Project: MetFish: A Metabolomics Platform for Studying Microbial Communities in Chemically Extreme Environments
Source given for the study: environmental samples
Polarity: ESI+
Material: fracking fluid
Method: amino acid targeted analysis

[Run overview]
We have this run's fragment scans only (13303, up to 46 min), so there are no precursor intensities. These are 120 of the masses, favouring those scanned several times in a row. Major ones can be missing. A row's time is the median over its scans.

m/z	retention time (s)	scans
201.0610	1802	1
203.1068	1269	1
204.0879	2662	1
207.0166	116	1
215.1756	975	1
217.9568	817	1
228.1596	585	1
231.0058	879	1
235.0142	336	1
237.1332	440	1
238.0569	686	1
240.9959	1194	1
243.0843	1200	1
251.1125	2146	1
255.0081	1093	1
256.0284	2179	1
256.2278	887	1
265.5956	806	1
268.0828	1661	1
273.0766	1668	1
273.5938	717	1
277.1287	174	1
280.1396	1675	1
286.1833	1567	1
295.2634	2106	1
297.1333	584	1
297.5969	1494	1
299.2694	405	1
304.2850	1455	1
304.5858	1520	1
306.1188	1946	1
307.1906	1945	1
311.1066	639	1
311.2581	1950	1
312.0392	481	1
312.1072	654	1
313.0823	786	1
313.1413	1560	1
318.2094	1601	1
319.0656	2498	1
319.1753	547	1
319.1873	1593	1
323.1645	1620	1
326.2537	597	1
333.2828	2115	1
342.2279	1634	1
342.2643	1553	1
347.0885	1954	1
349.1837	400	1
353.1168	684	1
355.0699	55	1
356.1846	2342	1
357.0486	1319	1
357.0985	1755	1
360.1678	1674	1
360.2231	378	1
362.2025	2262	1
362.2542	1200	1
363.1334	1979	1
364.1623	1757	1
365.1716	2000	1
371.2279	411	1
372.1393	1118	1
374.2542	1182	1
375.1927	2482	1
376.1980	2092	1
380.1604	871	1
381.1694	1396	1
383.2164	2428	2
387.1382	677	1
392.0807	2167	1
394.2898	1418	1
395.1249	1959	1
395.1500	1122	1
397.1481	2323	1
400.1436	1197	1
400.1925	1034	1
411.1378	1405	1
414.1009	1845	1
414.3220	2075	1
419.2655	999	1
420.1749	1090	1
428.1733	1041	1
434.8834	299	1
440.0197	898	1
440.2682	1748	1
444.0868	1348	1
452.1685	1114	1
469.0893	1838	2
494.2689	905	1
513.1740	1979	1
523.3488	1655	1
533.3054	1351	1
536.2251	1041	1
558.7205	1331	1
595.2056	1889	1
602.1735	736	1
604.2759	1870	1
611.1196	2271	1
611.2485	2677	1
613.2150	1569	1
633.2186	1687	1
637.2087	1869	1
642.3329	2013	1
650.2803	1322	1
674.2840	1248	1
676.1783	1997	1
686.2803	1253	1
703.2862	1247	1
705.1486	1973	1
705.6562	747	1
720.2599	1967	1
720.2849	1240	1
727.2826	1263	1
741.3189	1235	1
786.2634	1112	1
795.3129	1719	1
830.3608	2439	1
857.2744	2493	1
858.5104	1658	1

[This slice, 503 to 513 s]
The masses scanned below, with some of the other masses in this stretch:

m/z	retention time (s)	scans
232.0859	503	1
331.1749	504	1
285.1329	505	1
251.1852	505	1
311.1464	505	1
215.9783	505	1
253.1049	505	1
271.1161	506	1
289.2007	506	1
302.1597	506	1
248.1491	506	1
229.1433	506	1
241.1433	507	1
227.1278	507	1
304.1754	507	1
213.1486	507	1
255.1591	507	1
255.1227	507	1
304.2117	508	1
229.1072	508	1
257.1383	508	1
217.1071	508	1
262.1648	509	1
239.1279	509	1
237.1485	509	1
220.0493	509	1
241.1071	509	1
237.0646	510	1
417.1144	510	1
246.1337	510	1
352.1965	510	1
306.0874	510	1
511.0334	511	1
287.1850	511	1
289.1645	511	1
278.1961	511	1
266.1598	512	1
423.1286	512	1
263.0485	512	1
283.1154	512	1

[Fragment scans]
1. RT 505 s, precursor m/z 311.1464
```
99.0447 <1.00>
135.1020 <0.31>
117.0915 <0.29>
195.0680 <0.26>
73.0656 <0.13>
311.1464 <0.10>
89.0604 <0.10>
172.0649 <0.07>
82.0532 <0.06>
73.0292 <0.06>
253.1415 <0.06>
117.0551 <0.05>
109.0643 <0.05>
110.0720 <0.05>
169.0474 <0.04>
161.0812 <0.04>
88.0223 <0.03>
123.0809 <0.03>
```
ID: Ion formula probably C14H24NaO6+. This ion alone may not settle the call. Confidence 0.65.
Peaks: 311.1464 = C14H24NaO6+ precursor; 253.1415 = C12H22NaO4+ loss of C2H2O2; 169.0474 = C6H10NaO4+; 135.1020 = C6H15O3+; 117.0915 = C6H13O2+; 117.0551 = C5H9O3+; 99.0447 = C5H7O2+; 89.0604 = C4H9O2+; 73.0656 = C4H9O+; 73.0292 = C3H5O2+

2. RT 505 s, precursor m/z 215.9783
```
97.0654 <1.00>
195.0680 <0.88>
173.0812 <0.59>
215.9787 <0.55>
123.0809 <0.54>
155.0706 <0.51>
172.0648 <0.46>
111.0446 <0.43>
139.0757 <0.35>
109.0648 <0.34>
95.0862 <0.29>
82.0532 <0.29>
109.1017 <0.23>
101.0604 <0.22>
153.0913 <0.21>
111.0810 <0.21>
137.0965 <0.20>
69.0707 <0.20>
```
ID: No annotation.

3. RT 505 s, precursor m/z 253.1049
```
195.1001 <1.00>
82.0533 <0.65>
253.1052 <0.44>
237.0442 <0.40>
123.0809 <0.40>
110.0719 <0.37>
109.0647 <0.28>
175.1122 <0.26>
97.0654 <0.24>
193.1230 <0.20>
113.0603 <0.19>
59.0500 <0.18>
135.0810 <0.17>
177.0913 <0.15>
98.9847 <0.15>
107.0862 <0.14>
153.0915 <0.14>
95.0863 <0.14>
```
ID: Ion C11H18NaO5+, likely [M+Na]+ of C11H18O5; structure open. Confidence 0.74.
Peaks: 253.1052 = C11H18NaO5+ precursor; 195.1001 = C9H16NaO3+ loss of C2H2O2; 177.0913 = C11H13O2+; 153.0915 = C9H13O2+; 135.0810 = C9H11O+; 123.0809 = C8H11O+; 113.0603 = C6H9O2+; 109.0647 = C7H9O+; 107.0862 = C8H11+; 97.0654 = C6H9O+; 95.0863 = C7H11+; 59.0500 = C3H7O+

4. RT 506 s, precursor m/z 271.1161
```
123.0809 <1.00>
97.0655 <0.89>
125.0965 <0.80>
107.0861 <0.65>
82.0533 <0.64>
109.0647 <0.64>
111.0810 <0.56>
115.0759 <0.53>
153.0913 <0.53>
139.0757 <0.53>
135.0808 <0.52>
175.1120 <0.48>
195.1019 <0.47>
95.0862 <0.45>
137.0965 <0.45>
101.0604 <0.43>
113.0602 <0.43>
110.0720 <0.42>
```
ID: Ion formula probably C11H20NaO6+. This ion alone may not settle the call. Confidence 0.86.
Peaks: 195.1019 = C11H15O3+; 153.0913 = C9H13O2+; 139.0757 = C8H11O2+; 137.0965 = C9H13O+; 135.0808 = C9H11O+; 125.0965 = C8H13O+; 123.0809 = C8H11O+; 115.0759 = C6H11O2+; 113.0602 = C6H9O2+; 111.0810 = C7H11O+; 109.0647 = C7H9O+; 107.0861 = C8H11+; 101.0604 = C5H9O2+; 97.0655 = C6H9O+; 95.0862 = C7H11+

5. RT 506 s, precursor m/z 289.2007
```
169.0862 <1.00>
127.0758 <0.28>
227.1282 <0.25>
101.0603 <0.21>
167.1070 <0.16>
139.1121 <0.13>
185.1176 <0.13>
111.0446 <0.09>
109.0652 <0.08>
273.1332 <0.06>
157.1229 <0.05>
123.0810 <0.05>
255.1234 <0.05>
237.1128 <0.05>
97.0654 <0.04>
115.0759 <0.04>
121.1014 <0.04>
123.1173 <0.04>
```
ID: By mass alone: 157.1229 C9H17O2+, 127.0758 C7H11O2+, 101.0603 C5H9O2+. Ranked ion formulas (unconfirmed): C15H29O5+, score 0.26.

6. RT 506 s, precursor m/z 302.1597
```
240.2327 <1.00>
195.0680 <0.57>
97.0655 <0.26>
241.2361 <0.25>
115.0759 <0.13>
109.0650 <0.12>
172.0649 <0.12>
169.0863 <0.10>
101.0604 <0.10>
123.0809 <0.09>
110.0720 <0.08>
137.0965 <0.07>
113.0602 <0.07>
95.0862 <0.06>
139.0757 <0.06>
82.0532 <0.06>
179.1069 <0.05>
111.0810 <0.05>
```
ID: Ion C14H24NO6+, likely [M+NH4]+ of C14H20O6; structure open. Some main peaks are unassigned, so the spectrum may be mixed.

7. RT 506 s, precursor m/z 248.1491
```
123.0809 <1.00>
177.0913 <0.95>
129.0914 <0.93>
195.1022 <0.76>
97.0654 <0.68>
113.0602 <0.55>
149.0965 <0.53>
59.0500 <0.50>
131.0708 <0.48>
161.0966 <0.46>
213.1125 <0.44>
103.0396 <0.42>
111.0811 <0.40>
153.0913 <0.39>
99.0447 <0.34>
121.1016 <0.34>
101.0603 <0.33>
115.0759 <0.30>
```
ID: Ion C11H22NO5+, likely [M+NH4]+ of C11H18O5; structure open. Confidence 0.93.
Peaks: 213.1125 = C11H17O4+ loss of H2O + NH3; 195.1022 = C11H15O3+ loss of 2 H2O + NH3; 177.0913 = C11H13O2+; 153.0913 = C9H13O2+; 149.0965 = C10H13O+; 131.0708 = C6H11O3+; 129.0914 = C7H13O2+; 123.0809 = C8H11O+; 121.1016 = C9H13+; 115.0759 = C6H11O2+; 113.0602 = C6H9O2+; 111.0811 = C7H11O+; 103.0396 = C4H7O3+; 101.0603 = C5H9O2+; 99.0447 = C5H7O2+; 97.0654 = C6H9O+; 59.0500 = C3H7O+

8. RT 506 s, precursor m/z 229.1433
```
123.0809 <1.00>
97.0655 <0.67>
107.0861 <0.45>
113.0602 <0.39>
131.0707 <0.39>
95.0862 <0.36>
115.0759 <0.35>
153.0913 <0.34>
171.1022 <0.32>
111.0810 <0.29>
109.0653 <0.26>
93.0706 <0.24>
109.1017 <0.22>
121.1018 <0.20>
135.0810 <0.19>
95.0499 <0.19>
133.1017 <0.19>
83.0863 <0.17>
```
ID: The ion is C12H21O4+. Confidence 1.00.
Peaks: 153.0913 = C9H13O2+ loss of C3H8O2; 135.0810 = C9H11O+; 133.1017 = C10H13+; 131.0707 = C6H11O3+ loss of C6H10O; 123.0809 = C8H11O+; 121.1018 = C9H13+; 115.0759 = C6H11O2+; 113.0602 = C6H9O2+; 111.0810 = C7H11O+; 109.1017 = C8H13+; 109.0653 = C7H9O+; 107.0861 = C8H11+; 97.0655 = C6H9O+; 95.0862 = C7H11+; 95.0499 = C6H7O+; 93.0706 = C7H9+; 83.0863 = C6H11+

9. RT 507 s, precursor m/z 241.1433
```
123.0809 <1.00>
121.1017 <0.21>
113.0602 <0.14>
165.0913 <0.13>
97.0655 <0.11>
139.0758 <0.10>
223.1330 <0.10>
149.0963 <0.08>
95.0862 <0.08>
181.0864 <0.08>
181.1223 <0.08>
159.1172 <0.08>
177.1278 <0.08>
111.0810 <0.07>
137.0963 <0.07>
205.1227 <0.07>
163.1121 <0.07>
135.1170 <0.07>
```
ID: Ion C13H21O4+, likely [M+H]+ of C13H20O4; structure open. Confidence 0.95.
Peaks: 223.1330 = C13H19O3+ loss of H2O; 205.1227 = C13H17O2+ loss of 2 H2O; 181.1223 = C11H17O2+ loss of C2H4O2; 181.0864 = C10H13O3+ loss of C3H8O; 177.1278 = C12H17O+ loss of CH2O2 + H2O; 165.0913 = C10H13O2+ loss of C3H8O2; 163.1121 = C11H15O+ loss of C2H6O3; 159.1172 = C12H15+; 149.0963 = C10H13O+ loss of C3H8O3; 139.0758 = C8H11O2+; 137.0963 = C9H13O+; 135.1170 = C10H15+; 123.0809 = C8H11O+; 121.1017 = C9H13+; 113.0602 = C6H9O2+; 111.0810 = C7H11O+; 97.0655 = C6H9O+; 95.0862 = C7H11+

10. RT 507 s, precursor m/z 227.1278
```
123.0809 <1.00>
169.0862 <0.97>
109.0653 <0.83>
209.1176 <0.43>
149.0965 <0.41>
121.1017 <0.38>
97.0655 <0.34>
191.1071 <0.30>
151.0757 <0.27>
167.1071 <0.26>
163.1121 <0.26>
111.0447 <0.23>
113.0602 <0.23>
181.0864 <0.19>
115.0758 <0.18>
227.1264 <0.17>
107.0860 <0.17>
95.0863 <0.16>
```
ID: The ion is C12H19O4+. Confidence 1.00.
Peaks: 227.1264 = C12H19O4+ precursor; 209.1176 = C12H17O3+ loss of H2O; 191.1071 = C12H15O2+ loss of 2 H2O; 181.0864 = C10H13O3+ loss of C2H6O; 169.0862 = C9H13O3+ loss of C3H6O; 167.1071 = C10H15O2+ loss of C2H4O2; 163.1121 = C11H15O+ loss of CH2O2 + H2O; 151.0757 = C9H11O2+ loss of C3H8O2; 149.0965 = C10H13O+ loss of C2H6O3; 123.0809 = C8H11O+; 121.1017 = C9H13+; 115.0758 = C6H11O2+; 113.0602 = C6H9O2+; 111.0447 = C6H7O2+; 109.0653 = C7H9O+; 107.0860 = C8H11+; 97.0655 = C6H9O+; 95.0863 = C7H11+

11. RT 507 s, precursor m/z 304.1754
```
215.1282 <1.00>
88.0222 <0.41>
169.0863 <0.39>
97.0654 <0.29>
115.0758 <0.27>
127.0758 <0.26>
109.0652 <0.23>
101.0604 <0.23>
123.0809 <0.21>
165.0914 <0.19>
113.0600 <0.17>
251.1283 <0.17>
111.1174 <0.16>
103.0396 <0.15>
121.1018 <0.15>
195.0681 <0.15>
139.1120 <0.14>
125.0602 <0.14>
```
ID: By mass alone: 127.0758 C7H11O2+, 125.0602 C7H9O2+, 123.0809 C8H11O+, 121.1018 C9H13+, 115.0758 C6H11O2+, 113.0600 C6H9O2+, 111.1174 C8H15+, 109.0652 C7H9O+, 103.0396 C4H7O3+, 101.0604 C5H9O2+, 97.0654 C6H9O+.

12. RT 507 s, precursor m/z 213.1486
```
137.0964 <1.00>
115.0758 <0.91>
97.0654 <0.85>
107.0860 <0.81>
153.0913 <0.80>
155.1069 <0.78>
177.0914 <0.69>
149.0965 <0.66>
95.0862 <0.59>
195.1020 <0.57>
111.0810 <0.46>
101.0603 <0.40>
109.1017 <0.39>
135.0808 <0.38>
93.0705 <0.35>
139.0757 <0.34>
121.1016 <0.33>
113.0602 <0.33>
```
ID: Ion C12H21O3+, likely [M+H]+ of C12H20O3; structure open. Confidence 0.91.
Peaks: 155.1069 = C9H15O2+ loss of C3H6O; 153.0913 = C9H13O2+ loss of C3H8O; 149.0965 = C10H13O+; 139.0757 = C8H11O2+ loss of C4H10O; 137.0964 = C9H13O+ loss of C3H8O2; 135.0808 = C9H11O+; 121.1016 = C9H13+ loss of C3H8O3; 115.0758 = C6H11O2+ loss of C6H10O; 113.0602 = C6H9O2+; 111.0810 = C7H11O+; 109.1017 = C8H13+; 107.0860 = C8H11+; 101.0603 = C5H9O2+; 97.0654 = C6H9O+; 95.0862 = C7H11+; 93.0705 = C7H9+

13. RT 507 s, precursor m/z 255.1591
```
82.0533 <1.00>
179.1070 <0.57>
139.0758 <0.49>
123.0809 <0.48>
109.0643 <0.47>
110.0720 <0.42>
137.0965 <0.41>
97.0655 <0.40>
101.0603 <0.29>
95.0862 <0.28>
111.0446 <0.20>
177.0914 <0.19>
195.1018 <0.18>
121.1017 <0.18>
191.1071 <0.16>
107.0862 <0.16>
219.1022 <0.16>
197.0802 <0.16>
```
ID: The ion is C14H23O4+. This ion alone may not settle the call. Confidence 0.94.
Peaks: 195.1018 = C11H15O3+ loss of C3H8O; 191.1071 = C12H15O2+; 179.1070 = C11H15O2+ loss of C3H8O2; 177.0914 = C11H13O2+; 139.0758 = C8H11O2+; 137.0965 = C9H13O+; 123.0809 = C8H11O+; 121.1017 = C9H13+; 111.0446 = C6H7O2+; 107.0862 = C8H11+; 101.0603 = C5H9O2+; 97.0655 = C6H9O+; 95.0862 = C7H11+

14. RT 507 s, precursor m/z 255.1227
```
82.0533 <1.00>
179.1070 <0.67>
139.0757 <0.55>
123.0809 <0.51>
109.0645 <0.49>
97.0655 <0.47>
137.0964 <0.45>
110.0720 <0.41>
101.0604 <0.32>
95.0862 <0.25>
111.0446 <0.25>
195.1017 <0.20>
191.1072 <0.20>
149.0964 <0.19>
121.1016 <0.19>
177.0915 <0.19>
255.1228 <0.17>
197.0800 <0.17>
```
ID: The ion is C13H19O5+. Confidence 0.99.
Peaks: 255.1228 = C13H19O5+ precursor; 195.1017 = C11H15O3+ loss of C2H4O2; 191.1072 = C12H15O2+ loss of CH2O2 + H2O; 179.1070 = C11H15O2+ loss of C2H4O3; 177.0915 = C11H13O2+ loss of C2H6O3; 149.0964 = C10H13O+; 139.0757 = C8H11O2+; 137.0964 = C9H13O+; 123.0809 = C8H11O+; 121.1016 = C9H13+; 111.0446 = C6H7O2+; 109.0645 = C7H9O+; 101.0604 = C5H9O2+; 97.0655 = C6H9O+; 95.0862 = C7H11+

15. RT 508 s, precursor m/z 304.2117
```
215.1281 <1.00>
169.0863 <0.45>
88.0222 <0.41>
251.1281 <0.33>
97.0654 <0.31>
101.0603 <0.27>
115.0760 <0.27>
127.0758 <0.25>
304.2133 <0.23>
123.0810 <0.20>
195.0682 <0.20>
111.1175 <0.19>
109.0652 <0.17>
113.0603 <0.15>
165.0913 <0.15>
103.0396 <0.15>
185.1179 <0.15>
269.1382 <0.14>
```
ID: By mass alone: 127.0758 C7H11O2+, 115.0760 C6H11O2+, 113.0603 C6H9O2+, 111.1175 C8H15+, 103.0396 C4H7O3+, 101.0603 C5H9O2+, 97.0654 C6H9O+.

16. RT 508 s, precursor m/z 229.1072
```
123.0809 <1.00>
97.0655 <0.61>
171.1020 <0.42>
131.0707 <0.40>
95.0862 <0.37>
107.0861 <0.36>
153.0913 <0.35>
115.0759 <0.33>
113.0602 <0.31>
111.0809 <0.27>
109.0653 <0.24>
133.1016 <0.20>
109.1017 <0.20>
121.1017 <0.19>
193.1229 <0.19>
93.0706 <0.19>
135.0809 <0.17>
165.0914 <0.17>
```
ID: Ion formula probably C11H17O5+. Confidence 0.84.
Peaks: 165.0914 = C10H13O2+ loss of CH2O2 + H2O; 153.0913 = C9H13O2+ loss of C2H4O3; 135.0809 = C9H11O+ loss of C2H6O4; 133.1016 = C10H13+ loss of CH4O5; 131.0707 = C6H11O3+ loss of C5H6O2; 123.0809 = C8H11O+; 121.1017 = C9H13+; 115.0759 = C6H11O2+; 113.0602 = C6H9O2+; 111.0809 = C7H11O+; 109.1017 = C8H13+; 109.0653 = C7H9O+; 107.0861 = C8H11+; 97.0655 = C6H9O+; 95.0862 = C7H11+; 93.0706 = C7H9+

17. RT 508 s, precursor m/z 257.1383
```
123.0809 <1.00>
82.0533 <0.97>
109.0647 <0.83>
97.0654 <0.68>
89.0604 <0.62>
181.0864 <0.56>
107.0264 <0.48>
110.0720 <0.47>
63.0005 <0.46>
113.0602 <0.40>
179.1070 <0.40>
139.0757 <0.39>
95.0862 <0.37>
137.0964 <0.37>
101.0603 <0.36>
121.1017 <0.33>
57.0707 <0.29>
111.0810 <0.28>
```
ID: The ion is C13H21O5+. This ion alone may not settle the call. Confidence 0.92.
Peaks: 181.0864 = C10H13O3+ loss of C3H8O2; 179.1070 = C11H15O2+ loss of C2H6O3; 139.0757 = C8H11O2+; 137.0964 = C9H13O+; 123.0809 = C8H11O+; 121.1017 = C9H13+; 113.0602 = C6H9O2+; 111.0810 = C7H11O+; 109.0647 = C7H9O+; 101.0603 = C5H9O2+; 97.0654 = C6H9O+; 95.0862 = C7H11+; 89.0604 = C4H9O2+; 57.0707 = C4H9+

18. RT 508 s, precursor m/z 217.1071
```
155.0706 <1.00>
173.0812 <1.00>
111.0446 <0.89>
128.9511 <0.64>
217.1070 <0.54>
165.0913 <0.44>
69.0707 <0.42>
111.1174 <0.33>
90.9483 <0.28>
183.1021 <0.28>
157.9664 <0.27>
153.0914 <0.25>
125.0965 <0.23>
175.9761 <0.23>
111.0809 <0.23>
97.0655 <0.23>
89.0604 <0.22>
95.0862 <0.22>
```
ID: Ion formula probably C10H17O5+. Confidence 0.54.
Peaks: 217.1070 = C10H17O5+ precursor; 173.0812 = C8H13O4+ loss of C2H4O; 155.0706 = C8H11O3+ loss of C2H6O2; 153.0914 = C9H13O2+ loss of CH2O2 + H2O; 125.0965 = C8H13O+ loss of C2H4O4; 111.1174 = C8H15+; 111.0809 = C7H11O+; 111.0446 = C6H7O2+; 97.0655 = C6H9O+; 95.0862 = C7H11+; 89.0604 = C4H9O2+; 69.0707 = C5H9+

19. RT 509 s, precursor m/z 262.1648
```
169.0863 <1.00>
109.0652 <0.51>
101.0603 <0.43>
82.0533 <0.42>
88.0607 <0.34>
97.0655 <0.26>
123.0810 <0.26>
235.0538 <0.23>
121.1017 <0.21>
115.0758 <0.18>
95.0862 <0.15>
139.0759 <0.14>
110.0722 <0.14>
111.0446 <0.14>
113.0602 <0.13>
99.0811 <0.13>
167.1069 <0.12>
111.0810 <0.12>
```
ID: Ranked ion formulas (unconfirmed): C12H24NO5+, score 0.52. If C12H24NO5+: fragment formulas: 169.0863 C9H13O3+, 167.1069 C10H15O2+, 139.0759 C8H11O2+, 123.0810 C8H11O+, 121.1017 C9H13+, 115.0758 C6H11O2+, 113.0602 C6H9O2+, 111.0810 C7H11O+, 111.0446 C6H7O2+, 109.0652 C7H9O+, 101.0603 C5H9O2+, 99.0811 C6H11O+, 97.0655 C6H9O+, 95.0862 C7H11+.

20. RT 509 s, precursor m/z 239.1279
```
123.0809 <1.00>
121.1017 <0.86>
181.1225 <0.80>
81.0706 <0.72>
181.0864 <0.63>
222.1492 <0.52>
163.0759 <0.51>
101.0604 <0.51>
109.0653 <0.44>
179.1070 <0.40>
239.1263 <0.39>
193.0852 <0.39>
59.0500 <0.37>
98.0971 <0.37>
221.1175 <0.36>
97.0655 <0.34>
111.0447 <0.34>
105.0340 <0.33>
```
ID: Ion C13H19O4+, likely [M+H]+ of C13H18O4; structure open. Confidence 0.92.
Peaks: 239.1263 = C13H19O4+ precursor; 221.1175 = C13H17O3+ loss of H2O; 181.1225 = C11H17O2+ loss of C2H2O2; 181.0864 = C10H13O3+ loss of C3H6O; 179.1070 = C11H15O2+ loss of C2H4O2; 163.0759 = C10H11O2+ loss of C3H8O2; 123.0809 = C8H11O+; 121.1017 = C9H13+; 111.0447 = C6H7O2+; 109.0653 = C7H9O+; 105.0340 = C7H5O+; 101.0604 = C5H9O2+; 97.0655 = C6H9O+; 81.0706 = C6H9+; 59.0500 = C3H7O+

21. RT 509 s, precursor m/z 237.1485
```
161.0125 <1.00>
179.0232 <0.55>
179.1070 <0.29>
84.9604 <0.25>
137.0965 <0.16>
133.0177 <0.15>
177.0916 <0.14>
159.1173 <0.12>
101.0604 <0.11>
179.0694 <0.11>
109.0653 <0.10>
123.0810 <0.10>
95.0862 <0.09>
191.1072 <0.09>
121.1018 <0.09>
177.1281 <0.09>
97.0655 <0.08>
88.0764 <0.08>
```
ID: Ion C14H21O3+, likely [M+H]+ of C14H20O3; structure open.

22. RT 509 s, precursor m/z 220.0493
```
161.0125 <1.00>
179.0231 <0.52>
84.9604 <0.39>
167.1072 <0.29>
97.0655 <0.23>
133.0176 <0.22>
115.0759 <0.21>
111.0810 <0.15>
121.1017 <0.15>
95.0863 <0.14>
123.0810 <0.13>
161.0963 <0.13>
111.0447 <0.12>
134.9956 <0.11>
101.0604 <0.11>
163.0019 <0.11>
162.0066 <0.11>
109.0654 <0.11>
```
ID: Reads as calcium adduct ion (CaC6H14NO5+). Confidence 0.51.

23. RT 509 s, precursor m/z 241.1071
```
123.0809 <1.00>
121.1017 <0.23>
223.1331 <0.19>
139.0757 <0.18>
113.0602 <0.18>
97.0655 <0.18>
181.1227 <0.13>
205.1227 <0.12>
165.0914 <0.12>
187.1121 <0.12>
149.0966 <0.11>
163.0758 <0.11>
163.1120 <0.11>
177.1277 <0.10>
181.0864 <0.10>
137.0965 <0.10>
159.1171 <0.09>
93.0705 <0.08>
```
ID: Ion C12H17O5+, likely [M+H]+ of C12H16O5; structure open. Confidence 0.79.
Peaks: 181.0864 = C10H13O3+ loss of C2H4O2; 165.0914 = C10H13O2+ loss of C2H4O3; 163.1120 = C11H15O+ loss of CH2O4; 163.0758 = C10H11O2+ loss of C2H6O3; 149.0966 = C10H13O+ loss of C2H4O4; 139.0757 = C8H11O2+; 137.0965 = C9H13O+; 123.0809 = C8H11O+; 121.1017 = C9H13+; 113.0602 = C6H9O2+; 97.0655 = C6H9O+; 93.0705 = C7H9+

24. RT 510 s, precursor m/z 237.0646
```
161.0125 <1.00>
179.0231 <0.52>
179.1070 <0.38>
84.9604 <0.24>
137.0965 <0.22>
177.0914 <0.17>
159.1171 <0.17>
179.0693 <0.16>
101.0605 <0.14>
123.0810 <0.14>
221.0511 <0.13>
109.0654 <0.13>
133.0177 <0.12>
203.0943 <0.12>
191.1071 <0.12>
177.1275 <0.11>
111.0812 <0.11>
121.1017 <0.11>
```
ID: By mass alone: 101.0605 C5H9O2+.

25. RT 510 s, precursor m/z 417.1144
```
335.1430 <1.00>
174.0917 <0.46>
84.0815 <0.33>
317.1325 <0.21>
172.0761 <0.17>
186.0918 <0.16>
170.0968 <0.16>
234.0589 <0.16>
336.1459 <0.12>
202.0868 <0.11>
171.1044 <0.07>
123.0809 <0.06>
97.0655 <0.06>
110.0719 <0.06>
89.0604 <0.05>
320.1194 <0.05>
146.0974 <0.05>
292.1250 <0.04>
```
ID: By mass alone: 123.0809 C8H11O+, 110.0719 C5H8N3+, 97.0655 C6H9O+, 89.0604 C4H9O2+, 84.0815 C5H10N+. Often a marker: 84.0815 (lysine or pipecolate immonium); isomers are possible.

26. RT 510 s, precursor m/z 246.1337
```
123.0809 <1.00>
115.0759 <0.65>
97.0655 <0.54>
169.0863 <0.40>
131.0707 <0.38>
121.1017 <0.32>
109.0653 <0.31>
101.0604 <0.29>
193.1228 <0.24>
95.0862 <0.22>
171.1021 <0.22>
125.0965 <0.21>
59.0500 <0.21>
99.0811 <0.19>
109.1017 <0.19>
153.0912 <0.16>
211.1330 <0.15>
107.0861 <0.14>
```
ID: Ion C11H20NO5+, likely [M+NH4]+ of C11H16O5; structure open. Confidence 0.86.
Peaks: 169.0863 = C9H13O3+ loss of C2H7NO2; 153.0912 = C9H13O2+ loss of C2H7NO3; 131.0707 = C6H11O3+; 125.0965 = C8H13O+; 123.0809 = C8H11O+; 121.1017 = C9H13+; 115.0759 = C6H11O2+; 109.1017 = C8H13+; 109.0653 = C7H9O+; 107.0861 = C8H11+; 101.0604 = C5H9O2+; 99.0811 = C6H11O+; 97.0655 = C6H9O+; 95.0862 = C7H11+; 59.0500 = C3H7O+

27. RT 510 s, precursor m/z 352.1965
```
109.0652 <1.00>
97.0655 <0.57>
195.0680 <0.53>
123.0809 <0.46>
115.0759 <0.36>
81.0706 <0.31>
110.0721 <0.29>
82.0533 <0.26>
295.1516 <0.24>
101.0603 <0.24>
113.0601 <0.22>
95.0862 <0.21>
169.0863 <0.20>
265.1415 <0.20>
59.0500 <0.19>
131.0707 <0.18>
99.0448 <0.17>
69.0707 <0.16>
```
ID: Ion C15H30NO8+, likely [M+NH4]+ of C15H26O8; structure open. Confidence 0.86.
Peaks: 169.0863 = C9H13O3+; 131.0707 = C6H11O3+; 123.0809 = C8H11O+; 115.0759 = C6H11O2+; 113.0601 = C6H9O2+; 109.0652 = C7H9O+; 101.0603 = C5H9O2+; 99.0448 = C5H7O2+; 97.0655 = C6H9O+; 95.0862 = C7H11+; 81.0706 = C6H9+; 69.0707 = C5H9+; 59.0500 = C3H7O+

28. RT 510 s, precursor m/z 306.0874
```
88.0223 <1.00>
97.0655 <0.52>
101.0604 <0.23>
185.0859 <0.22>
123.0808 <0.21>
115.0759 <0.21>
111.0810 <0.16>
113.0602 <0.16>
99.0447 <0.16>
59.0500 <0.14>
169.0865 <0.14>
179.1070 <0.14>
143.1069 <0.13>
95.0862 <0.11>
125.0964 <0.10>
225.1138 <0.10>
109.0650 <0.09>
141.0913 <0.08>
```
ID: By mass alone: 123.0808 C8H11O+, 115.0759 C6H11O2+, 113.0602 C6H9O2+, 111.0810 C7H11O+, 101.0604 C5H9O2+, 99.0447 C5H7O2+, 97.0655 C6H9O+, 95.0862 C7H11+, 59.0500 C3H7O+.

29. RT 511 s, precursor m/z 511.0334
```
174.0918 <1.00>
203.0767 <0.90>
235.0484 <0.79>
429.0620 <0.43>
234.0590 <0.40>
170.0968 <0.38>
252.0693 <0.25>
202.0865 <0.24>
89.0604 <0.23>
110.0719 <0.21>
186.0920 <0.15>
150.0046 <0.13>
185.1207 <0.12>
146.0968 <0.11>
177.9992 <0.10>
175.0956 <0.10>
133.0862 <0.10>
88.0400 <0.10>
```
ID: By mass alone: 146.0968 C10H12N+, 110.0719 C5H8N3+, 89.0604 C4H9O2+, 88.0400 C3H6NO2+. Often a marker: 110.0719 (histidine immonium), 89.0604 (polyethylene glycol unit); isomers are possible.

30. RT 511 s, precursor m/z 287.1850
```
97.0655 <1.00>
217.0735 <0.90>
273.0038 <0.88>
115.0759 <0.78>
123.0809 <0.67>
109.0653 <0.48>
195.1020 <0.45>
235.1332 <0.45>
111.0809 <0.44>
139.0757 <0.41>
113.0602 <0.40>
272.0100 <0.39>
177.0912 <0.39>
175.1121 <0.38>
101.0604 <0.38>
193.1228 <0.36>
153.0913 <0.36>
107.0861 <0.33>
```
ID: By mass alone: 123.0809 C8H11O+, 115.0759 C6H11O2+, 113.0602 C6H9O2+, 111.0809 C7H11O+, 109.0653 C7H9O+, 107.0861 C8H11+, 101.0604 C5H9O2+, 97.0655 C6H9O+.

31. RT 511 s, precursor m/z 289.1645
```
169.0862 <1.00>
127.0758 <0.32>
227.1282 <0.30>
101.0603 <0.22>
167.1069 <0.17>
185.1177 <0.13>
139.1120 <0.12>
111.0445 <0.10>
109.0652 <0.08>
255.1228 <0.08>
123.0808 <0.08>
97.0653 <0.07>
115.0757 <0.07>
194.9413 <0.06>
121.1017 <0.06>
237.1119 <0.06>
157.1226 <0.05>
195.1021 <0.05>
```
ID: The ion is C14H25O6+. Confidence 0.91.
Peaks: 227.1282 = C12H19O4+ loss of C2H6O2; 195.1021 = C11H15O3+; 185.1177 = C10H17O3+; 169.0862 = C9H13O3+; 167.1069 = C10H15O2+; 157.1226 = C9H17O2+; 139.1120 = C9H15O+; 127.0758 = C7H11O2+; 123.0808 = C8H11O+; 121.1017 = C9H13+; 115.0757 = C6H11O2+; 111.0445 = C6H7O2+; 109.0652 = C7H9O+; 101.0603 = C5H9O2+; 97.0653 = C6H9O+

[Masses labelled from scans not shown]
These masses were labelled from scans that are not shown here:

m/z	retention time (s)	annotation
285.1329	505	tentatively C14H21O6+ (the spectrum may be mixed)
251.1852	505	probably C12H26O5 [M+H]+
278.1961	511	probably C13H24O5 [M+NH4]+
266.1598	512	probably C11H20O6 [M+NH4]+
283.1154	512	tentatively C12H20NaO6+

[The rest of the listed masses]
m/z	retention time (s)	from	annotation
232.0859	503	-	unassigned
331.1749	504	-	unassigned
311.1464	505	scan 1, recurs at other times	tentatively C14H24NaO6+ (perhaps background, or a peak's tail)
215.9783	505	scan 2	unassigned
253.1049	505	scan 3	probably C11H18O5 [M+Na]+
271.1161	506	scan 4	tentatively C11H20NaO6+
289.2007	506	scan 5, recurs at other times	unassigned (perhaps background, or a peak's tail)
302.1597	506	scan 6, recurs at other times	probably C14H20O6 [M+NH4]+ (the spectrum may be mixed) (perhaps background, or a peak's tail)
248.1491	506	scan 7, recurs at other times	probably C11H18O5 [M+NH4]+ (perhaps background, or a peak's tail)
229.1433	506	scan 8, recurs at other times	C12H21O4+ (perhaps background, or a peak's tail)
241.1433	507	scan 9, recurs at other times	probably C13H20O4 [M+H]+ (perhaps background, or a peak's tail)
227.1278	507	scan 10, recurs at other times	C12H19O4+ (perhaps background, or a peak's tail)
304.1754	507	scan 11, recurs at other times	unassigned (perhaps background, or a peak's tail)
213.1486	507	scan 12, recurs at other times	probably C12H20O3 [M+H]+ (perhaps background, or a peak's tail)
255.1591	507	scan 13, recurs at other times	probably C14H23O4+ (perhaps background, or a peak's tail)
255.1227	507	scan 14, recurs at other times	C13H19O5+ (perhaps background, or a peak's tail)
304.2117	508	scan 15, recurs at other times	unassigned (perhaps background, or a peak's tail)
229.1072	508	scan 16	tentatively C11H17O5+
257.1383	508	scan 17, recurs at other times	probably C13H21O5+ (perhaps background, or a peak's tail)
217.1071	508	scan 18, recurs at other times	tentatively C10H17O5+ (perhaps background, or a peak's tail)
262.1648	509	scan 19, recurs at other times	unassigned (perhaps background, or a peak's tail)
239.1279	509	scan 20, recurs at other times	probably C13H18O4 [M+H]+ (perhaps background, or a peak's tail)
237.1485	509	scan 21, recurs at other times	probably C14H20O3 [M+H]+ (perhaps background, or a peak's tail)
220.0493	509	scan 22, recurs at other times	probably a calcium adduct ion (perhaps background, or a peak's tail)
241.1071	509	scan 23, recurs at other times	probably C12H16O5 [M+H]+ (perhaps background, or a peak's tail)
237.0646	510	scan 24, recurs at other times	unassigned (perhaps background, or a peak's tail)
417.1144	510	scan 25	unassigned
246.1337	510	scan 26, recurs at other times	probably C11H16O5 [M+NH4]+ (perhaps background, or a peak's tail)
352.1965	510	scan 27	probably C15H26O8 [M+NH4]+
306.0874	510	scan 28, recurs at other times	unassigned (perhaps background, or a peak's tail)
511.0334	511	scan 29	unassigned
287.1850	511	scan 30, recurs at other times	unassigned (perhaps background, or a peak's tail)
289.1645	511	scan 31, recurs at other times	C14H25O6+ (perhaps background, or a peak's tail)
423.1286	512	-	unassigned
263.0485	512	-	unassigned